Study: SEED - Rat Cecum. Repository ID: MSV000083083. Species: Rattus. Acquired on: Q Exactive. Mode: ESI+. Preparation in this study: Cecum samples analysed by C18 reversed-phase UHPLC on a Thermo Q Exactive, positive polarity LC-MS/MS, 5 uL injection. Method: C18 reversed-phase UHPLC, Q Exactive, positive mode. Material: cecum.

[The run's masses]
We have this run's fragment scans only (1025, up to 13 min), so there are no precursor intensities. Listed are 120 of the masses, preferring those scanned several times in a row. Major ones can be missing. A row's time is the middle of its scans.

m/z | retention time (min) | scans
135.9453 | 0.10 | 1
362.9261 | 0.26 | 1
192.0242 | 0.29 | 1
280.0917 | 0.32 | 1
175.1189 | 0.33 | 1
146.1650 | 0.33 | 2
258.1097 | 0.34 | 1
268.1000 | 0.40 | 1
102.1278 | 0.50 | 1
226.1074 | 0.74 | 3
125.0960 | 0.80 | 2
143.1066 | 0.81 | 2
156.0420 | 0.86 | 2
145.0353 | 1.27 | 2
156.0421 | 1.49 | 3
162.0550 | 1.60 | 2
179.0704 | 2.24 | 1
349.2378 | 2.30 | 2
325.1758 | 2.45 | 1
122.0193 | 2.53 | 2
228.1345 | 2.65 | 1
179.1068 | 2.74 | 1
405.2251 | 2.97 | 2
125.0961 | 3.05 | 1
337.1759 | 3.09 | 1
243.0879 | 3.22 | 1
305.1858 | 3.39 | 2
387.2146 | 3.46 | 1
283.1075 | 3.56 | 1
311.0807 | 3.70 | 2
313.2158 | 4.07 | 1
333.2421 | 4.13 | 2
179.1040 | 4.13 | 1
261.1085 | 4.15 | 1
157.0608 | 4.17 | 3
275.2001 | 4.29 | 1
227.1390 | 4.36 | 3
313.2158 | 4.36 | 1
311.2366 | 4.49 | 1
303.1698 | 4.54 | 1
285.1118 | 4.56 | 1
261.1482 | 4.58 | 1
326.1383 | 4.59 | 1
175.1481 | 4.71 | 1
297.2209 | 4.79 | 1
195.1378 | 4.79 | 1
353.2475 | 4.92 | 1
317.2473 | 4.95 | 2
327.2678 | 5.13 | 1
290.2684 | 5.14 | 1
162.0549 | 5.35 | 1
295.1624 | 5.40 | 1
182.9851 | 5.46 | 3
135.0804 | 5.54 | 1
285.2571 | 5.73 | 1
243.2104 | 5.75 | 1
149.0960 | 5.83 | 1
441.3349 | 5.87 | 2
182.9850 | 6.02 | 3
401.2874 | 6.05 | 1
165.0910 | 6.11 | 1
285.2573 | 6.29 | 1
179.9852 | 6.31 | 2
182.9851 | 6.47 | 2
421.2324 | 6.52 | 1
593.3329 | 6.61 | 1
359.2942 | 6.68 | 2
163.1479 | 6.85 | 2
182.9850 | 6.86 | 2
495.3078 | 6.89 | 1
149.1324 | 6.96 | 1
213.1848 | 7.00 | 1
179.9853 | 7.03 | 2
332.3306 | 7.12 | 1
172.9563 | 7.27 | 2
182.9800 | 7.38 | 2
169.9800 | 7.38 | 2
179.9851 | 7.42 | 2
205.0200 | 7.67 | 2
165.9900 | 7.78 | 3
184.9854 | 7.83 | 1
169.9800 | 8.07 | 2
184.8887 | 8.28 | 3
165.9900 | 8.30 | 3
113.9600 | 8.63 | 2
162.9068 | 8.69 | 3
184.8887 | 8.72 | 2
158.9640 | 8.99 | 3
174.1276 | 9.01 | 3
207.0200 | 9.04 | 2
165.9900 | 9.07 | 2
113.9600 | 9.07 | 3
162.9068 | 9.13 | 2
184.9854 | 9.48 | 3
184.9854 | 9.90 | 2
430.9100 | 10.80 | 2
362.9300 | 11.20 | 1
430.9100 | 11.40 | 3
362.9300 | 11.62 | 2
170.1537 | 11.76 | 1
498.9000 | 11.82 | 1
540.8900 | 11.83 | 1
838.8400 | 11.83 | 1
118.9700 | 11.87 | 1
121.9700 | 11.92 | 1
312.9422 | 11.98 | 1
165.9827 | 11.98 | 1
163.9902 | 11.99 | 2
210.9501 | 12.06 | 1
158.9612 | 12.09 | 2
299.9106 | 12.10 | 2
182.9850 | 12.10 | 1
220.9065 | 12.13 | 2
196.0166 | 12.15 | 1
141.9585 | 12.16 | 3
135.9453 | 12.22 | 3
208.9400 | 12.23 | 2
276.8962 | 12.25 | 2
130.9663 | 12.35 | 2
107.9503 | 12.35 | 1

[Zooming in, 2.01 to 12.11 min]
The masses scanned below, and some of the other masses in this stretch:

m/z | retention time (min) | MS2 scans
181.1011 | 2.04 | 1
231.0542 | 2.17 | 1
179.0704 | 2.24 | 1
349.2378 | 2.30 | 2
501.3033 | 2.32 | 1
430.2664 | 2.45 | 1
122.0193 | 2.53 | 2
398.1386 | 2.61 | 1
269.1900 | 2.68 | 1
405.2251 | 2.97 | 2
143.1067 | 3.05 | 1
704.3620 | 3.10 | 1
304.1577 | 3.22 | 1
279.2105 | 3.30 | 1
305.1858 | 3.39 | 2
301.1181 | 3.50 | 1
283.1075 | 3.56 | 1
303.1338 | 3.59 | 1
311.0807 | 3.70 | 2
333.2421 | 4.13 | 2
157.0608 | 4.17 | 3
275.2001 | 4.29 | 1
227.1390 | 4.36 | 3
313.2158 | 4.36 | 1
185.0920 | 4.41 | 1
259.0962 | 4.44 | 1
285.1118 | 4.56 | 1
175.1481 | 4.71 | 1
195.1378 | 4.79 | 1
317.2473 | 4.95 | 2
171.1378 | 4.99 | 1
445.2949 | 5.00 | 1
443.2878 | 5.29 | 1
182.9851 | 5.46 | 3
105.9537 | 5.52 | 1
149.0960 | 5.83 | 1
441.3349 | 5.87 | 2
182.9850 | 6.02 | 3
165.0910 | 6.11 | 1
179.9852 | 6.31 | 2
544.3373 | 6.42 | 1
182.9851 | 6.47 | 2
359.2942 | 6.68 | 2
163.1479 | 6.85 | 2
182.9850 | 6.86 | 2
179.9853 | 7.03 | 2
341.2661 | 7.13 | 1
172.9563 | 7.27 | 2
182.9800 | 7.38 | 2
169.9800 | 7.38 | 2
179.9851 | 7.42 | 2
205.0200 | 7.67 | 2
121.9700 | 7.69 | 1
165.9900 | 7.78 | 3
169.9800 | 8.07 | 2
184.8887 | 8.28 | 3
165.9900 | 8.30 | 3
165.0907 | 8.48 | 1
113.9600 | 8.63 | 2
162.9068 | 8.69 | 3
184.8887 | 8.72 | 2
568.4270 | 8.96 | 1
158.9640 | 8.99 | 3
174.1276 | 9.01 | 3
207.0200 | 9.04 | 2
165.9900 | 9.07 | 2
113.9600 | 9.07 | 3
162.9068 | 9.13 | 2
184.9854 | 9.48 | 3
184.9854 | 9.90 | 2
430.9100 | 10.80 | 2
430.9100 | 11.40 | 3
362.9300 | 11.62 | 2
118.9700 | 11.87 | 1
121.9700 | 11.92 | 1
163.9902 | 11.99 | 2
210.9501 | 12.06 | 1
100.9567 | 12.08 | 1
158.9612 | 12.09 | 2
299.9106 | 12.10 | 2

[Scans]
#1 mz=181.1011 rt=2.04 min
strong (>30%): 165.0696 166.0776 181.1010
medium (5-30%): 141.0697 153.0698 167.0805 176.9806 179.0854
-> The ion is C14H13+. (p = 1.00).
Peak assignments: 181.1010: precursor | 166.0776: C13H10+• | 165.0696: C13H9+ (loss of CH4) | 153.0698: C12H9+ (loss of C2H4) | 141.0697: C11H9+ (loss of C3H4)

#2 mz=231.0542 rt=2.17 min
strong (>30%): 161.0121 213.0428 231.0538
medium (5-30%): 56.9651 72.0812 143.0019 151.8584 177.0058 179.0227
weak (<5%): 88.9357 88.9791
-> Likely metal adduct ion. (p = 0.57)

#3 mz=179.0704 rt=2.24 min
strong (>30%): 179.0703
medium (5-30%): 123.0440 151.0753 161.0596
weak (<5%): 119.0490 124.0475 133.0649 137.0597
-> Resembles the [M+H]+ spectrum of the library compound (O=C1CCc2ccc(O)cc2O1, m/z 165.0546); the precursor differs by +CH2. Ion C10H11O3+, neutral C10H10O3. Treat the relationship as a lead only.
Peak assignments: 179.0703: precursor | 161.0596: C10H9O2+ (loss of H2O) | 151.0753: C9H11O2+ (loss of CO) | 137.0597: C8H9O2+ (loss of C2H2O) | 133.0649: C9H9O+ (loss of CH2O2) | 123.0440: C7H7O2+ (loss of C3H4O) | 119.0490: C8H7O+ (loss of C2H4O2)

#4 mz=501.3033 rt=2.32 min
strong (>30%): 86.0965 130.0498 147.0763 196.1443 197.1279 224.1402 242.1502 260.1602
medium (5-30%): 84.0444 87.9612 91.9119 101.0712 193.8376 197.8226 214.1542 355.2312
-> Ion C22H41N6O7+, likely [M+H]+ of C22H40N6O7; structure open. (p = 0.97). Class: Polypeptides.
Chance of each structure for C22H40N6O7 [M+H]+: CC(C)CC(NC(=O)C(N)CCC(N)=O)C(=O)NC(CC(C)C)C(=O)NC(CCC(N)=O)C(=O)O (in silico): 0.11 | CCC(C)C(NC(=O)C(N)CCC(N)=O)C(=O)NC(CC(C)C)C(=O)NC(CCC(N)=O)C(=O)O (in silico): 0.04 | something else: 0.85
Peak assignments: 260.1602: C11H22N3O4+ | 242.1502: C11H20N3O3+ | 224.1402: C11H18N3O2+ | 214.1542: C10H20N3O2+ | 197.1279: C10H17N2O2+ | 196.1443: C10H18N3O+ | 147.0763: C5H11N2O3+ | 130.0498: C5H8NO3+ | 101.0712: C4H9N2O+ | 86.0965: C5H12N+ | 84.0444: C4H6NO+

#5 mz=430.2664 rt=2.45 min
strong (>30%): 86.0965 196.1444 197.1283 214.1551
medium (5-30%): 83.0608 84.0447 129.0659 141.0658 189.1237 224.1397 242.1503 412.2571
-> Ion C19H36N5O6+, likely [M+H]+ of C19H35N5O6; structure open. (p = 0.90).
Chance of each structure for C19H35N5O6 [M+H]+: CC(C)CC(NC(=O)C(N)CCC(N)=O)C(=O)NC(CC(C)C)C(=O)NCC(=O)O: 0.17 | something else: 0.83
Peak assignments: 242.1503: C11H20N3O3+ | 224.1397: C11H18N3O2+ | 214.1551: C10H20N3O2+ | 197.1283: C10H17N2O2+ | 196.1444: C10H18N3O+ | 189.1237: C8H17N2O3+ | 141.0658: C6H9N2O2+ | 129.0659: C5H9N2O2+ | 86.0965: C5H12N+ | 84.0447: C4H6NO+ | 83.0608: C4H7N2+

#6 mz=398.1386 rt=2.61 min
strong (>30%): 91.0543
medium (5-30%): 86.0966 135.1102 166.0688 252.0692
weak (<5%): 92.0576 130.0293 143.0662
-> [M+H]+ of C17H23N3O6S; probably S-Benzylglutathione, NC(CCC(=O)NC(CSCc1ccccc1)C(=O)NCC(=O)O)C(=O)O or a near isomer. (p = 0.74).
Peak assignments: 252.0692: C12H14NO3S+ | 166.0688: C9H12NS+ | 91.0543: C7H7+ | 86.0966: C5H12N+

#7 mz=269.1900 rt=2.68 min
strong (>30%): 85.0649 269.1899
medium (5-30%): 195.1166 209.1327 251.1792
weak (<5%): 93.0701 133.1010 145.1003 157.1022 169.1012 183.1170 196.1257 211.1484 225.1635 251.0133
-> The ion is C19H25O+. (p = 1.00).
Peak assignments: 269.1899: precursor | 251.1792: C19H23+ (loss of H2O) | 225.1635: C17H21+ (loss of C2H4O) | 211.1484: C16H19+ (loss of C3H6O) | 209.1327: C16H17+ (loss of C3H8O) | 195.1166: C15H15+ (loss of C4H10O) | 183.1170: C14H15+ (loss of C5H10O) | 169.1012: C13H13+ | 145.1003: C11H13+ | 133.1010: C10H13+ | 93.0701: C7H9+ | 85.0649: C5H9O+

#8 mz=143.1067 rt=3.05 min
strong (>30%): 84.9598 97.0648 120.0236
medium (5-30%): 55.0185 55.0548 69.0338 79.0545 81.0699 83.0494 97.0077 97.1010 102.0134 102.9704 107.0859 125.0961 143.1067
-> Best ion formula, uncertain: C8H15O2+. Some main peaks are unassigned, so the spectrum may be mixed.

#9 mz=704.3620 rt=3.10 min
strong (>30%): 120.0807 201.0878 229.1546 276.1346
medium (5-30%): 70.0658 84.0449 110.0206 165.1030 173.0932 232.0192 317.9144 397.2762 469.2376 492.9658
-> Ion C33H50N7O10+, likely [M+H]+ of C33H49N7O10; structure open. (p = 0.94). Class: Polypeptides.
Peak assignments: 397.2762: C15H37N6O6+ | 276.1346: C14H18N3O3+ | 232.0192: C6H6N3O7+ | 229.1546: C11H21N2O3+ | 165.1030: C9H13N2O+ | 120.0807: C8H10N+ | 84.0449: C4H6NO+ | 70.0658: C4H8N+

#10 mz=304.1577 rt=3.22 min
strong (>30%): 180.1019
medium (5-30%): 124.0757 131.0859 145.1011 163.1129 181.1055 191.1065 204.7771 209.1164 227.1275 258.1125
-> The ion is C14H26NO4S+. (p = 0.94).
Peak assignments: 227.1275: C12H19O4+ (loss of C2H7NS) | 209.1164: C12H17O3+ | 191.1065: C12H15O2+ | 180.1019: C10H14NO2+ | 145.1011: C11H13+ | 131.0859: C10H11+

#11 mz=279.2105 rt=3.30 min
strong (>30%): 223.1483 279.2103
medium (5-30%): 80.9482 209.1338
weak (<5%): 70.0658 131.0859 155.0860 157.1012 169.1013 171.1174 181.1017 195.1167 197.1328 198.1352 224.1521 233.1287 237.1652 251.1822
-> The ion is C21H27+. Another ion of the same compound would help confirm this. (p = 0.97).
Peak assignments: 279.2103: precursor | 223.1483: C17H19+ (loss of C4H8) | 197.1328: C15H17+ (loss of C6H10) | 195.1167: C15H15+ (loss of C6H12) | 181.1017: C14H13+ (loss of C7H14) | 171.1174: C13H15+ | 169.1013: C13H13+ | 157.1012: C12H13+ | 155.0860: C12H11+ | 131.0859: C10H11+

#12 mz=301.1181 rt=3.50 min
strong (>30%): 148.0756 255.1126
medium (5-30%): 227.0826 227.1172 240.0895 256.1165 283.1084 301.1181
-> Ion C16H17N2O4+, likely [M+H]+ of C16H16N2O4; structure open. (p = 0.89).
Peak assignments: 301.1181: precursor | 283.1084: C16H15N2O3+ (loss of H2O) | 255.1126: C15H15N2O2+ (loss of CH2O2) | 227.1172: C14H15N2O+ (loss of C2H2O3) | 148.0756: C9H10NO+

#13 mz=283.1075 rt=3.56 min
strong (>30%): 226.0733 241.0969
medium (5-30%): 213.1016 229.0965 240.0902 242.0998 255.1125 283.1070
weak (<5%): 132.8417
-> Comes out with scan 12, and together they fit one molecule, C16H16N2O4, as [M+H]+ there and [M+H-H2O]+ here. So this ion is probably C16H15N2O3+.
Peak assignments: 283.1070: precursor | 255.1125: C15H15N2O2+ (loss of CO) | 241.0969: C14H13N2O2+ (loss of C2H2O) | 229.0965: C13H13N2O2+ (loss of C3H2O) | 226.0733: C13H10N2O2+• | 213.1016: C13H13N2O+ (loss of C3H2O2)

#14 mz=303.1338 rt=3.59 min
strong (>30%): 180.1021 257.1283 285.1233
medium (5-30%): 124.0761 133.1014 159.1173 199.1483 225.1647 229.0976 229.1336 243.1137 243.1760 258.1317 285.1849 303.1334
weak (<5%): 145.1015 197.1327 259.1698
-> Ion C16H19N2O4+, likely [M+H]+ of C16H18N2O4; structure open. (p = 0.89).
Chance of each structure for C16H18N2O4 [M+H]+: C=CC1=C(C)C(=CC2=C(C)C(CCC(=O)O)C(=O)N2)NC1=O: 0.17 | something else: 0.83
Peak assignments: 303.1334: precursor | 285.1233: C16H17N2O3+ (loss of H2O) | 257.1283: C15H17N2O2+ (loss of CH2O2) | 243.1137: C14H15N2O2+ (loss of C2H4O2) | 229.1336: C14H17N2O+ (loss of C2H2O3) | 229.0976: C13H13N2O2+ (loss of C3H6O2) | 199.1483: C15H19+ | 197.1327: C15H17+ | 180.1021: C10H14NO2+ | 159.1173: C12H15+ | 145.1015: C11H13+ | 133.1014: C10H13+ | 124.0761: C7H10NO+

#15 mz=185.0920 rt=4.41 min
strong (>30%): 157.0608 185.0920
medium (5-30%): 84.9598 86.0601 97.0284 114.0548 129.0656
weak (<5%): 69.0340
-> The ion is C8H13N2O3+. (p = 1.00).
Peak assignments: 185.0920: precursor | 157.0608: C6H9N2O3+ (loss of C2H4) | 129.0656: C5H9N2O2+ (loss of C3H4O) | 114.0548: C5H8NO2+ (loss of C3H5NO) | 97.0284: C5H5O2+ (loss of C3H8N2O) | 86.0601: C4H8NO+ (loss of C4H5NO2) | 69.0340: C4H5O+

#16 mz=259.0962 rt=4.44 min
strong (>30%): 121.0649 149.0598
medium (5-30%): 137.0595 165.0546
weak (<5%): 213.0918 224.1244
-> The ion is C15H15O4+. (p = 1.00).
Peak assignments: 213.0918: C14H13O2+ (loss of CH2O2) | 165.0546: C9H9O3+ (loss of C6H6O) | 149.0598: C9H9O2+ | 137.0595: C8H9O2+ | 121.0649: C8H9O+

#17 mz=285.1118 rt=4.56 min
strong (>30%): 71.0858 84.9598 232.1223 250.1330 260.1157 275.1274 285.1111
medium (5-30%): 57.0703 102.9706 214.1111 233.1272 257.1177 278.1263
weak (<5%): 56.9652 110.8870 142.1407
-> Likely calcium adduct ion: CaC11H21N2O4+. (p = 0.53)

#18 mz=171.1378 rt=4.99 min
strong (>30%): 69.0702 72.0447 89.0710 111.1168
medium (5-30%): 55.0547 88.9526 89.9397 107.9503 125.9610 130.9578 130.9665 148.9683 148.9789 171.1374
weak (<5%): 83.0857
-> The ion is C10H19O2+. (p = 0.96).
Peak assignments: 171.1374: precursor | 111.1168: C8H15+ (loss of C2H4O2) | 83.0857: C6H11+ (loss of C4H8O2) | 69.0702: C5H9+ | 55.0547: C4H7+

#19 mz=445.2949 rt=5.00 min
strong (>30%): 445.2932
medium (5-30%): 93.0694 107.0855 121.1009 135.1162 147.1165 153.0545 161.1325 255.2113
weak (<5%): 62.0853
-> Best ion formula, uncertain: C27H41O5+. (p = 0.80).
Chance of each structure for C27H40O5 [M+H]+: 13-epi-higginsianin C, C=C1CCC2C3(C)CCC(C(C)(C)O)OC3CCC2(C)C1Cc1c(O)c(C)c(C)oc1=O: 0.16 | CCOC1=CC(=O)OC2(CCC3(C)C(CCC4C3CCC3(C)C(OC(C)=O)CCC43)C2)C1: 0.12 | COCC1(C2CCC3C4CCC5CC(OC(C)=O)CCC5(C)C4CCC32C)C=CC(=O)O1: 0.11 | Subglutinol D, C=C1CCC2C3(C)CC(CC(C)CO)OC3CCC2(C)C1Cc1c(O)c(C)c(C)oc1=O: 0.09 | Asperginol B, C=C1CCC2C3(C)CCC(O)C(C)(C)OC3CCC2(C)C1Cc1c(O)c(C)c(C)oc1=O: 0.06 | something else: 0.46
Peak assignments: 445.2932: precursor | 255.2113: C19H27+ | 161.1325: C12H17+ | 153.0545: C8H9O3+ | 147.1165: C11H15+ | 135.1162: C10H15+ | 121.1009: C9H13+ | 107.0855: C8H11+ | 93.0694: C7H9+

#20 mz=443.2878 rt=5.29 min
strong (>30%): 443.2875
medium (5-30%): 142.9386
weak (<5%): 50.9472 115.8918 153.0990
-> The ion is C24H40N2NaO4+. Another ion of the same compound would help confirm this.

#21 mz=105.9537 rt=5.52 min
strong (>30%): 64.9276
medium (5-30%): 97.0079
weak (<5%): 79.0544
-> Likely inorganic or metal-containing ion. (p = 0.80)

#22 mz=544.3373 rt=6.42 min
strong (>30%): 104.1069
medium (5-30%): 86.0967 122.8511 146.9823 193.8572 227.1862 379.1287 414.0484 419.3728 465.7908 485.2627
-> Tentatively the lipid LPC 18:1 (C26H52NO7P, [M+Na]+). (p = 0.64).
Peak assignments: 485.2627: C23H43NaO7P+ (loss of C3H9N) | 146.9823: C2H5NaO4P+ | 104.1069: C5H14NO+ | 86.0967: C5H12N+

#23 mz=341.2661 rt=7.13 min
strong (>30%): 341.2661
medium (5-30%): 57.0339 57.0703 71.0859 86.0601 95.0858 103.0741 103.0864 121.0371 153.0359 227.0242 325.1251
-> Low-mass fragments fit 103.0864 C4H11N2O+, 95.0858 C7H11+, 86.0601 C4H8NO+, 71.0859 C5H11+, 57.0703 C4H9+, 57.0339 C3H5O+.

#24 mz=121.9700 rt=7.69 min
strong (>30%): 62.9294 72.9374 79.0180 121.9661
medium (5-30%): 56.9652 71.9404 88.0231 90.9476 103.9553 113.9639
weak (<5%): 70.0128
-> Likely inorganic or metal-containing ion. (p = 0.80)

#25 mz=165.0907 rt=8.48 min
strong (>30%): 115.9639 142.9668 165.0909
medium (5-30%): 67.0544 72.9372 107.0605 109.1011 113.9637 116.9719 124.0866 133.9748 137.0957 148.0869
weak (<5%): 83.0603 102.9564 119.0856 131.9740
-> The ion is C10H13O2+. Some main peaks are unassigned, so the spectrum may be mixed.

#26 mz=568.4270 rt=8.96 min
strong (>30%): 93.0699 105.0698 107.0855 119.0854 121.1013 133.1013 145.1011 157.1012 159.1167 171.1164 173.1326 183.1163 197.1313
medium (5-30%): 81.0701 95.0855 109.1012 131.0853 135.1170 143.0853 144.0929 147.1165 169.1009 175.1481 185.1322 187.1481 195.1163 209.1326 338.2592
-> Formula candidates: C36H59NO2P+, score 0.14. Low-mass fragments fit 173.1326 C13H17+, 171.1164 C13H15+, 169.1009 C13H13+, 159.1167 C12H15+, 157.1012 C12H13+, 147.1165 C11H15+, 145.1011 C11H13+, 143.0853 C11H11+, 135.1170 C10H15+, 133.1013 C10H13+, 131.0853 C10H11+, 121.1013 C9H13+, 119.0854 C9H11+, 109.1012 C8H13+, 107.0855 C8H11+, 105.0698 C8H9+, 95.0855 C7H11+, 93.0699 C7H9+, 81.0701 C6H9+.

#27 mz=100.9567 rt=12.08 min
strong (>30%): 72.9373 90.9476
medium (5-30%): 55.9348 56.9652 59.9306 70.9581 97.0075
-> Likely inorganic or metal-containing ion. (p = 0.80)

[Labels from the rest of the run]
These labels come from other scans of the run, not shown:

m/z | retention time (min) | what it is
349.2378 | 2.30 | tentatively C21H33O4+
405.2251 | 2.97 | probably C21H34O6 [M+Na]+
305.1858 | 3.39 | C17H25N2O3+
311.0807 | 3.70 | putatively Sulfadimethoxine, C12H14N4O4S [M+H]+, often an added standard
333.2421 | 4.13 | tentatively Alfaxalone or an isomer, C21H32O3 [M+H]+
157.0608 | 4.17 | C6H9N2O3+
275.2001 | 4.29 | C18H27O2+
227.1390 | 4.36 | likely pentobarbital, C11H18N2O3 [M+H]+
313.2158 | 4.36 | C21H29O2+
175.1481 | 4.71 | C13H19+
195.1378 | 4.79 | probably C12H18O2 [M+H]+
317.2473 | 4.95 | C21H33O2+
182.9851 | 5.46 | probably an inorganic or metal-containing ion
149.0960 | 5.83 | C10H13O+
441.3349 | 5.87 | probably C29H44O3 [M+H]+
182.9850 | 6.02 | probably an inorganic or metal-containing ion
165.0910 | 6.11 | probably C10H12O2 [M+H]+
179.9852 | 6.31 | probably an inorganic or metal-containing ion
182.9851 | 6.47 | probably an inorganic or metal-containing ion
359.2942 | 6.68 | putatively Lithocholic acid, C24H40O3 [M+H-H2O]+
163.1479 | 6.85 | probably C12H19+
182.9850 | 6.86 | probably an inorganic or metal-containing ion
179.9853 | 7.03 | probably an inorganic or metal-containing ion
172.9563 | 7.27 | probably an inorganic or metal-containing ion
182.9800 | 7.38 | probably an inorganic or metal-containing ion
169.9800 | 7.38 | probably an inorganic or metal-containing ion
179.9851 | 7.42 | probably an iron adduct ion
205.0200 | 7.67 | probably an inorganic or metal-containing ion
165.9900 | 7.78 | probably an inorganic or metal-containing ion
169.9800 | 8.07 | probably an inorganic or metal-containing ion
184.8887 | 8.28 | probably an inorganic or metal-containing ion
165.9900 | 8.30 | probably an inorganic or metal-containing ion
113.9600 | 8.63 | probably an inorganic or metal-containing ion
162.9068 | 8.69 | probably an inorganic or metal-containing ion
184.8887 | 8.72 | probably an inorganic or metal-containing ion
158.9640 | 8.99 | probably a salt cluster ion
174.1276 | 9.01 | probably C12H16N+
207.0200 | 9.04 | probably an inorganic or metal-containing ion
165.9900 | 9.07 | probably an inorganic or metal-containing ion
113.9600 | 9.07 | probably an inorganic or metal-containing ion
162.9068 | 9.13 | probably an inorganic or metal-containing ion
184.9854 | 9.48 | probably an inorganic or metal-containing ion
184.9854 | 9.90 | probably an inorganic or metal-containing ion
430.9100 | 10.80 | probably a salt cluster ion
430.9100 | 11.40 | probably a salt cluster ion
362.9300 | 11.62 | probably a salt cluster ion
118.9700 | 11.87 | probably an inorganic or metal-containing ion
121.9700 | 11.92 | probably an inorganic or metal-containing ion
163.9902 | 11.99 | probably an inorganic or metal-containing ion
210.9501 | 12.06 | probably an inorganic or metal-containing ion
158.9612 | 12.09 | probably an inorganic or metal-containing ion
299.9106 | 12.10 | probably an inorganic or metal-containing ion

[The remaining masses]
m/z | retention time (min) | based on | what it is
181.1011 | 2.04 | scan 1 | C14H13+
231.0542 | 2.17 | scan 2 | probably a metal adduct ion
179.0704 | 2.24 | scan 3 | probably C10H10O3 [M+H]+
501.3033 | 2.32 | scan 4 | probably C22H40N6O7 [M+H]+
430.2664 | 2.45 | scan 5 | probably C19H35N5O6 [M+H]+
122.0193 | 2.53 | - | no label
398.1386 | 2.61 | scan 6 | likely S-Benzylglutathione or an isomer, C17H23N3O6S [M+H]+
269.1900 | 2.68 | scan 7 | C19H25O+
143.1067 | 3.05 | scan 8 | tentatively C8H15O2+ (the spectrum may be mixed)
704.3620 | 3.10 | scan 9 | probably C33H49N7O10 [M+H]+
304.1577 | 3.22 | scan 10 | C14H26NO4S+
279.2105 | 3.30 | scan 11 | probably C21H27+
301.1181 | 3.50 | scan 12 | probably C16H16N2O4 [M+H]+
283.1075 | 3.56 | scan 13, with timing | probably [M+H-H2O]+ of the molecule that gives 301.1181 (C16H16N2O4)
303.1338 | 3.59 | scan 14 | probably C16H18N2O4 [M+H]+
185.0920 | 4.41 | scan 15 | C8H13N2O3+
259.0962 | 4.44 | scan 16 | C15H15O4+
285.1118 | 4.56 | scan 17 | probably a calcium adduct ion
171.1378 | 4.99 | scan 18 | C10H19O2+
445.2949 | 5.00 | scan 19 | tentatively C27H41O5+
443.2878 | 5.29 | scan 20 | probably C24H40N2NaO4+
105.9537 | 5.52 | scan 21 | probably an inorganic or metal-containing ion
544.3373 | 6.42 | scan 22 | tentatively LPC 18:1, C26H52NO7P [M+Na]+
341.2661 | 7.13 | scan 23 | no label
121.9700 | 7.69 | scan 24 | probably an inorganic or metal-containing ion
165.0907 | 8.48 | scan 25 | probably C10H13O2+ (the spectrum may be mixed)
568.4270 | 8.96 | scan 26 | no label
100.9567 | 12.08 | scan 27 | probably an inorganic or metal-containing ion

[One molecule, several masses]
- At 3.50 min, 2 masses probably come from one molecule, C16H16N2O4: 301.1181 [M+H]+ and 283.1075 [M+H-H2O]+.